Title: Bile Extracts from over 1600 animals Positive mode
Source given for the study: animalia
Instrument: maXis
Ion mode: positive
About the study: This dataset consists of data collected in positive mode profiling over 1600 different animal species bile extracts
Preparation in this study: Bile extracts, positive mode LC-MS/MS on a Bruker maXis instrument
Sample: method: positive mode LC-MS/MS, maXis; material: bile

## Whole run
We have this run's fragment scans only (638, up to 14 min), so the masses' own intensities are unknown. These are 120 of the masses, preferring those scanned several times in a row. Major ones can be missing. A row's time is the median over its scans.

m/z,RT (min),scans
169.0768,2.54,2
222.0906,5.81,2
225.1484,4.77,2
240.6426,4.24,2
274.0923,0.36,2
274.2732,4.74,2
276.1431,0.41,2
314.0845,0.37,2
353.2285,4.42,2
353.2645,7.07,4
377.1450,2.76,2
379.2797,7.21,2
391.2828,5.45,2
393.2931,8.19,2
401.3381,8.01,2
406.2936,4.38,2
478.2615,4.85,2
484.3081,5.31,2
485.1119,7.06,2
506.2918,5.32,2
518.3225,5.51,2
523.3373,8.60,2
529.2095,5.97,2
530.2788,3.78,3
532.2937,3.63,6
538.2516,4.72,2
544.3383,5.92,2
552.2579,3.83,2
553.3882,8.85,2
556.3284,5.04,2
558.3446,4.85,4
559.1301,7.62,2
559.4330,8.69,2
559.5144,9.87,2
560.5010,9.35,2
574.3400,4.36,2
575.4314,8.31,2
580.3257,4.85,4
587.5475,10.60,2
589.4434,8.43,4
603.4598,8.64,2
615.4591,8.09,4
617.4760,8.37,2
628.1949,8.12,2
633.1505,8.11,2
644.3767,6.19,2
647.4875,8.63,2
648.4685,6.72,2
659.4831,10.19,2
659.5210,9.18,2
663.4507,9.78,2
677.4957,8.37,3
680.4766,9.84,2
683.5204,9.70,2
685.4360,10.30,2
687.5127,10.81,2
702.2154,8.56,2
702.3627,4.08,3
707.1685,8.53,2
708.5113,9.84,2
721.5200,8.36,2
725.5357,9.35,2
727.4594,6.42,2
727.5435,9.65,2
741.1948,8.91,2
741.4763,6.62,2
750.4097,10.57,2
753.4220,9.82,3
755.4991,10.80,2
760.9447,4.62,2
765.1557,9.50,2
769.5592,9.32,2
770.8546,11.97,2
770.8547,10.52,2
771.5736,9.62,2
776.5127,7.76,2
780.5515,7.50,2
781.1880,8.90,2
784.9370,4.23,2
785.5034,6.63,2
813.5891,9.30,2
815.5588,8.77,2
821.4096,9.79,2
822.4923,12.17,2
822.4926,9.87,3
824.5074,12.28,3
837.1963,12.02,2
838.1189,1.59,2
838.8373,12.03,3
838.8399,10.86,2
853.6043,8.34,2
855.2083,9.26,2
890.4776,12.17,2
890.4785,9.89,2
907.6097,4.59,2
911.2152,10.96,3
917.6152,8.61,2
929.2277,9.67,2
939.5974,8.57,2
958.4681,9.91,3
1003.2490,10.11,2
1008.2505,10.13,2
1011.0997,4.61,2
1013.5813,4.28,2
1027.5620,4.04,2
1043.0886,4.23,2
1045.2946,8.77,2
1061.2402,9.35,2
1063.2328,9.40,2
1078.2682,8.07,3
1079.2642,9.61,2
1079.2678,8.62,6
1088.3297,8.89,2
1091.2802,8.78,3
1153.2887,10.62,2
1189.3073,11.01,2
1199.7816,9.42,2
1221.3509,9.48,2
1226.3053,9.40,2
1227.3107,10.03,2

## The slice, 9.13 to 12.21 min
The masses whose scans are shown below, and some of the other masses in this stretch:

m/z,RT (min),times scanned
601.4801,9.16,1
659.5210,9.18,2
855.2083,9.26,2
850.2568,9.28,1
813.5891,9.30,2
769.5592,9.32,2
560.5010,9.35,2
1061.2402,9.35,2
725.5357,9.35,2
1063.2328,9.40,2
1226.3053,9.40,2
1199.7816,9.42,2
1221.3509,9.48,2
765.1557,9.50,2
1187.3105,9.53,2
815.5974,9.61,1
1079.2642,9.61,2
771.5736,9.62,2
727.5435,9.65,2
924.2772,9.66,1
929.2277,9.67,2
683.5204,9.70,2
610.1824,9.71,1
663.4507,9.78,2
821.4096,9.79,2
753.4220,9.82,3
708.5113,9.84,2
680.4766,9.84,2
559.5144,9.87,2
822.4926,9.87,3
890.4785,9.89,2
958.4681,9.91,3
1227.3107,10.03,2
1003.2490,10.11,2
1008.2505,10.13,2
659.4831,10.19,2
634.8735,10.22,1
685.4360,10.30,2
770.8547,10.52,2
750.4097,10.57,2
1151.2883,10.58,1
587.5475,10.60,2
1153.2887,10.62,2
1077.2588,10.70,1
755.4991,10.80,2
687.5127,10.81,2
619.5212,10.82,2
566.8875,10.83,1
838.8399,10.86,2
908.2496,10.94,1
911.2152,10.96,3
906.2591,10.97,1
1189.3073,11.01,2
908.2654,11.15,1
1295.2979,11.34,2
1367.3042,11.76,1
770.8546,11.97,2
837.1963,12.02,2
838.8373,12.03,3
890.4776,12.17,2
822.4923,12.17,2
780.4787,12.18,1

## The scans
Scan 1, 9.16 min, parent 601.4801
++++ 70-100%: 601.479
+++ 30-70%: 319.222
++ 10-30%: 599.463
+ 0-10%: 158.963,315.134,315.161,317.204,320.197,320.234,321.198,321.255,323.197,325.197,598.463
Ion formula probably C38H65O5+. A better scan would help confirm this.

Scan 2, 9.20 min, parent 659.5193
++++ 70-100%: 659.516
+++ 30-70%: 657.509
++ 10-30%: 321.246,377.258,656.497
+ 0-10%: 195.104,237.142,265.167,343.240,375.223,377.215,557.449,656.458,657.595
Ion formula C39H72NaO6+; adduct and structure open. A better scan would help confirm this.

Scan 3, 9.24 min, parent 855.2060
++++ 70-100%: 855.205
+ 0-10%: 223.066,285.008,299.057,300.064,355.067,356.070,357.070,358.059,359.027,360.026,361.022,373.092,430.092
Ion formula probably C42H40NaO18+. A better scan would help confirm this. Estimated probability 0.72.
Fragment ions: 299.057 C7H16NaO11+; 300.064 C16H12O6+•; 355.067 C15H15O10+; 855.205 C42H40NaO18+ (precursor)

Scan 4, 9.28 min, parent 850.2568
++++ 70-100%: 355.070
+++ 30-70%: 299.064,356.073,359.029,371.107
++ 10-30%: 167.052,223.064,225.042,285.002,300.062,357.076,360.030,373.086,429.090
Likely siloxane background ion. Estimated probability 0.72.

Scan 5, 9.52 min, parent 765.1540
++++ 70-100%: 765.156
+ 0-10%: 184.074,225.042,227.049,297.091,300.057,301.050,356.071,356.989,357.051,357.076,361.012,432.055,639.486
Likely siloxane background ion. A better scan would help confirm this. Estimated probability 0.93.

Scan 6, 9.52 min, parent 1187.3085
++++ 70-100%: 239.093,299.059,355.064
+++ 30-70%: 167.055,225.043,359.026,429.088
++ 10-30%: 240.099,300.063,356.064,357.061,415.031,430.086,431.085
Likely siloxane background ion. Estimated probability 0.95.

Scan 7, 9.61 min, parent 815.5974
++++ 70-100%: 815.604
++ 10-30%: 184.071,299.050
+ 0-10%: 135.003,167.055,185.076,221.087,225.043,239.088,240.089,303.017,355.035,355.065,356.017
Ion formula probably C48H84N2O6P+. A better scan would help confirm this.

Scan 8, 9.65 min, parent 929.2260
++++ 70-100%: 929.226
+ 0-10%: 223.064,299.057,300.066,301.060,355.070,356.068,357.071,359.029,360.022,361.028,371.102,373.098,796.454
Likely siloxane background ion. A better scan would help confirm this. Estimated probability 0.93.

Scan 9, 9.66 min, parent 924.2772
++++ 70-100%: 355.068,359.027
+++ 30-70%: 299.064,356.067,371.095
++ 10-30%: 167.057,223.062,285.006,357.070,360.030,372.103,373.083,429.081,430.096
Likely siloxane background ion. Estimated probability 0.95.

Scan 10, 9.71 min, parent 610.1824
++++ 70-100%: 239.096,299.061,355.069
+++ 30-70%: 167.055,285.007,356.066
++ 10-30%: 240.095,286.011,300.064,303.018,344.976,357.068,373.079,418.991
Likely siloxane background ion. Estimated probability 0.95.

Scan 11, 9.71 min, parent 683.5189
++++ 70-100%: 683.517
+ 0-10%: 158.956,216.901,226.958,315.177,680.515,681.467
Ion formula probably C36H72N2NaO8+. This ion alone may not settle the call.

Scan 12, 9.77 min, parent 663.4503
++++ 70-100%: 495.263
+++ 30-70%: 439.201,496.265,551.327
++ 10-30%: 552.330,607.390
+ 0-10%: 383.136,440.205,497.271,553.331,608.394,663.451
Tris(2,4-di-tert-butylphenyl)phosphate, C42H63O4P, [M+H]+, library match (level 2). SMILES CC(C)(C)c1cc(C(C)(C)C)ccc1OP(=O)(Oc1ccc(C(C)(C)C)cc1C(C)(C)C)Oc1ccc(C(C)(C)C)cc1C(C)(C)C. Belongs to Organic acids and derivatives / Organic phosphoric acids and derivatives.
Fragment ions: 439.201 C26H32O4P+; 495.263 C30H40O4P+ (C12H24 lost); 551.327 C34H48O4P+ (C8H16 lost); 607.390 C38H56O4P+ (C4H8 lost); 663.451 C42H64O4P+ (precursor)

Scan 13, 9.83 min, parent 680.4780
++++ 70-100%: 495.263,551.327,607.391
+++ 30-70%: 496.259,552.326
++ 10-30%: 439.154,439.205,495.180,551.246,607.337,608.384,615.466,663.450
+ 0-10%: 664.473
Comes out with scan 12, and together they fit one molecule, C42H63O4P, as [M+H]+ there and [M+NH4]+ here. So this ion is probably C42H67NO4P+.
Fragment ions: 439.205 C26H32O4P+; 495.263 C30H40O4P+ (C12H27N lost); 496.259 C29H39NO4P+ (C13H28 lost); 551.327 C34H48O4P+ (C8H19N lost); 552.326 C33H47NO4P+ (C9H20 lost); 607.391 C38H56O4P+ (C4H11N lost); 608.384 C37H55NO4P+ (C5H12 lost); 663.450 C42H64O4P+ (NH3 lost)

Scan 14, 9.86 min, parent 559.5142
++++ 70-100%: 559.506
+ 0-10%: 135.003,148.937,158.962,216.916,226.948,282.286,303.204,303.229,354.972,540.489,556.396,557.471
Likely inorganic or metal-containing ion. A better scan would help confirm this. Estimated probability 0.74.

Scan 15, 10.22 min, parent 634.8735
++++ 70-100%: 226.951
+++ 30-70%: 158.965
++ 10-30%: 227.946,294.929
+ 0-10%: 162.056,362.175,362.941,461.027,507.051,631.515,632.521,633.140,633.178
Likely salt cluster ion. Estimated probability 0.80.

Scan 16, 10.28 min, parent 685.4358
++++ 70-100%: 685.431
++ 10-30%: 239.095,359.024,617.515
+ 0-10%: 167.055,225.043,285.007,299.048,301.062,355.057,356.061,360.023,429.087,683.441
Likely siloxane background ion. A better scan would help confirm this. Estimated probability 0.93.

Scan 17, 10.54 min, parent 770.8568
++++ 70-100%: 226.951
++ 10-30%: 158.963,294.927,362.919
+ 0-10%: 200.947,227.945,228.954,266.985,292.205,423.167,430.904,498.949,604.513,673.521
Reads as salt cluster ion (C11H7O18F6Na10+). Estimated probability 0.90.

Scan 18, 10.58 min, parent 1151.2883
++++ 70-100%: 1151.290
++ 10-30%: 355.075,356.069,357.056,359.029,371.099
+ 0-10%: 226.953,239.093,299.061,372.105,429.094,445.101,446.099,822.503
Likely siloxane background ion. A better scan would help confirm this. Estimated probability 0.90.

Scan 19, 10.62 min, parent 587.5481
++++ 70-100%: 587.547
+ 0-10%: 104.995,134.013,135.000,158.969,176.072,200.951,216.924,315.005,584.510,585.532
Likely inorganic or metal-containing ion. A better scan would help confirm this. Estimated probability 0.78.

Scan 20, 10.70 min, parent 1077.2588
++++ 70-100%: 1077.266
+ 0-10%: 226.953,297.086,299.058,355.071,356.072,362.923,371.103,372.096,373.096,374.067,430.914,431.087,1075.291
Likely siloxane background ion. A better scan would help confirm this. Estimated probability 0.93.

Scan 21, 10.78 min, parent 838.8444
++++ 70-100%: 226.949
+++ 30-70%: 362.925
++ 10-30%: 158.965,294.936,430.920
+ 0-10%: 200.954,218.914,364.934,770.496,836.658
Likely salt cluster ion. Estimated probability 0.89.

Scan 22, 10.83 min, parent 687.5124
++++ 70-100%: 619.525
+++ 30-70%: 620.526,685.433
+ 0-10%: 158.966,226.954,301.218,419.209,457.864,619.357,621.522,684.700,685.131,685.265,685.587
Likely inorganic or metal-containing ion. Estimated probability 0.80.

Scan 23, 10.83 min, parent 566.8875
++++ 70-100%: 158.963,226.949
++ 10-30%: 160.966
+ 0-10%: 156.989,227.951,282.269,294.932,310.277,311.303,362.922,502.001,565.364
Likely salt cluster ion. Estimated probability 0.86.

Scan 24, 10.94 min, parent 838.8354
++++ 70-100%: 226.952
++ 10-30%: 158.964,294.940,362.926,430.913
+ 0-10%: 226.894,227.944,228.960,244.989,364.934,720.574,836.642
Likely salt cluster ion. Estimated probability 0.89.

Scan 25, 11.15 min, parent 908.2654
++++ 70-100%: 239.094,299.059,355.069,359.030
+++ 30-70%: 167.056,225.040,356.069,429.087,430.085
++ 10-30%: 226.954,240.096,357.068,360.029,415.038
Likely siloxane background ion. Estimated probability 0.95.

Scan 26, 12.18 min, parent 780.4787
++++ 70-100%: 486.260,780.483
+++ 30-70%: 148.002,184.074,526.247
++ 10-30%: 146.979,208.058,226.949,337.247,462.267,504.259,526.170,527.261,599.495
Ion formula probably C42H71NO10P+. Estimated probability 0.53.
Fragment ions: 146.979 C3HNO6+•; 337.247 C17H38O4P+; 486.260 C24H41NO7P+; 527.261 C26H42NO8P+•; 780.483 C42H71NO10P+ (precursor)

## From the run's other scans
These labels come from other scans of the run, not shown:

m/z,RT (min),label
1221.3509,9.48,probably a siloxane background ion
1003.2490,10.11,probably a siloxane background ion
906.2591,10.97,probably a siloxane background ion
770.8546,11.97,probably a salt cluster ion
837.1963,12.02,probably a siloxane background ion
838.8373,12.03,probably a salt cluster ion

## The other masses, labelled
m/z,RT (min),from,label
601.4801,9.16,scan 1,tentatively C38H65O5+
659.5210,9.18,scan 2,probably C39H72NaO6+
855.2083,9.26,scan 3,tentatively C42H40NaO18+
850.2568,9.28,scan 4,probably a siloxane background ion
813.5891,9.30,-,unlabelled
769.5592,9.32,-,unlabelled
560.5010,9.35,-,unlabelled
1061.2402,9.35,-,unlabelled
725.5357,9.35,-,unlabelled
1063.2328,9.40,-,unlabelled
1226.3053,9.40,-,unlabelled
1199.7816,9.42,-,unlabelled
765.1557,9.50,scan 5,probably a siloxane background ion
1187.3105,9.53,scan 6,probably a siloxane background ion
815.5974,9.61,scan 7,tentatively C48H84N2O6P+
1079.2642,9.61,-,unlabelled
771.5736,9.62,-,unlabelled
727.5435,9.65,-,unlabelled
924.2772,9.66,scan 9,probably a siloxane background ion
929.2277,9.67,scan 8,probably a siloxane background ion
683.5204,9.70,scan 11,tentatively C36H72N2NaO8+
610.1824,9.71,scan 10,probably a siloxane background ion
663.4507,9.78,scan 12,"putatively Tris(2,4-di-tert-butylphenyl)phosphate, C42H63O4P [M+H]+, usually a lab contaminant"
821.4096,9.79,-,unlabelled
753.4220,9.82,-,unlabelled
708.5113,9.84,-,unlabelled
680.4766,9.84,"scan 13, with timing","probably [M+NH4]+ of the molecule that gives 663.4507 (putatively Tris(2,4-di-tert-butylphenyl)phosphate), usually a lab contaminant"
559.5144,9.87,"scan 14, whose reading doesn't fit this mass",unlabelled
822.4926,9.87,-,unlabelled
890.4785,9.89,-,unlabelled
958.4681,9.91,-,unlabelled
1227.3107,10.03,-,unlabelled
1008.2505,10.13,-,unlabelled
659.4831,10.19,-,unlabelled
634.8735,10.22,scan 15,probably a salt cluster ion
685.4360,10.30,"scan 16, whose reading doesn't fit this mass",unlabelled
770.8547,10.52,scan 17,probably a salt cluster ion
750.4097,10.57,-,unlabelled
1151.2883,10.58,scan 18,probably a siloxane background ion
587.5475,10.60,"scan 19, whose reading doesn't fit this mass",unlabelled
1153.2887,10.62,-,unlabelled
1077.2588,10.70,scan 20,probably a siloxane background ion
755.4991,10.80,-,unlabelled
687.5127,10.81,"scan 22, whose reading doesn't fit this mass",unlabelled
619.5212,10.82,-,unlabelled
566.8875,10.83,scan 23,probably a salt cluster ion
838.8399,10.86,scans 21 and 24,probably a salt cluster ion
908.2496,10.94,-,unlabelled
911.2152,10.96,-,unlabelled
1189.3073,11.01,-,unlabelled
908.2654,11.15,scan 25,probably a siloxane background ion
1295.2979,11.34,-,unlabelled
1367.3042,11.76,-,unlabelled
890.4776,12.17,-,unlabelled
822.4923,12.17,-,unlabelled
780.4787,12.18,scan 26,tentatively C42H71NO10P+

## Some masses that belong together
- At 9.78 min, 2 masses probably come from one molecule, putatively Tris(2,4-di-tert-butylphenyl)phosphate (C42H63O4P), usually a lab contaminant: 663.4507 [M+H]+ and 680.4766 [M+NH4]+.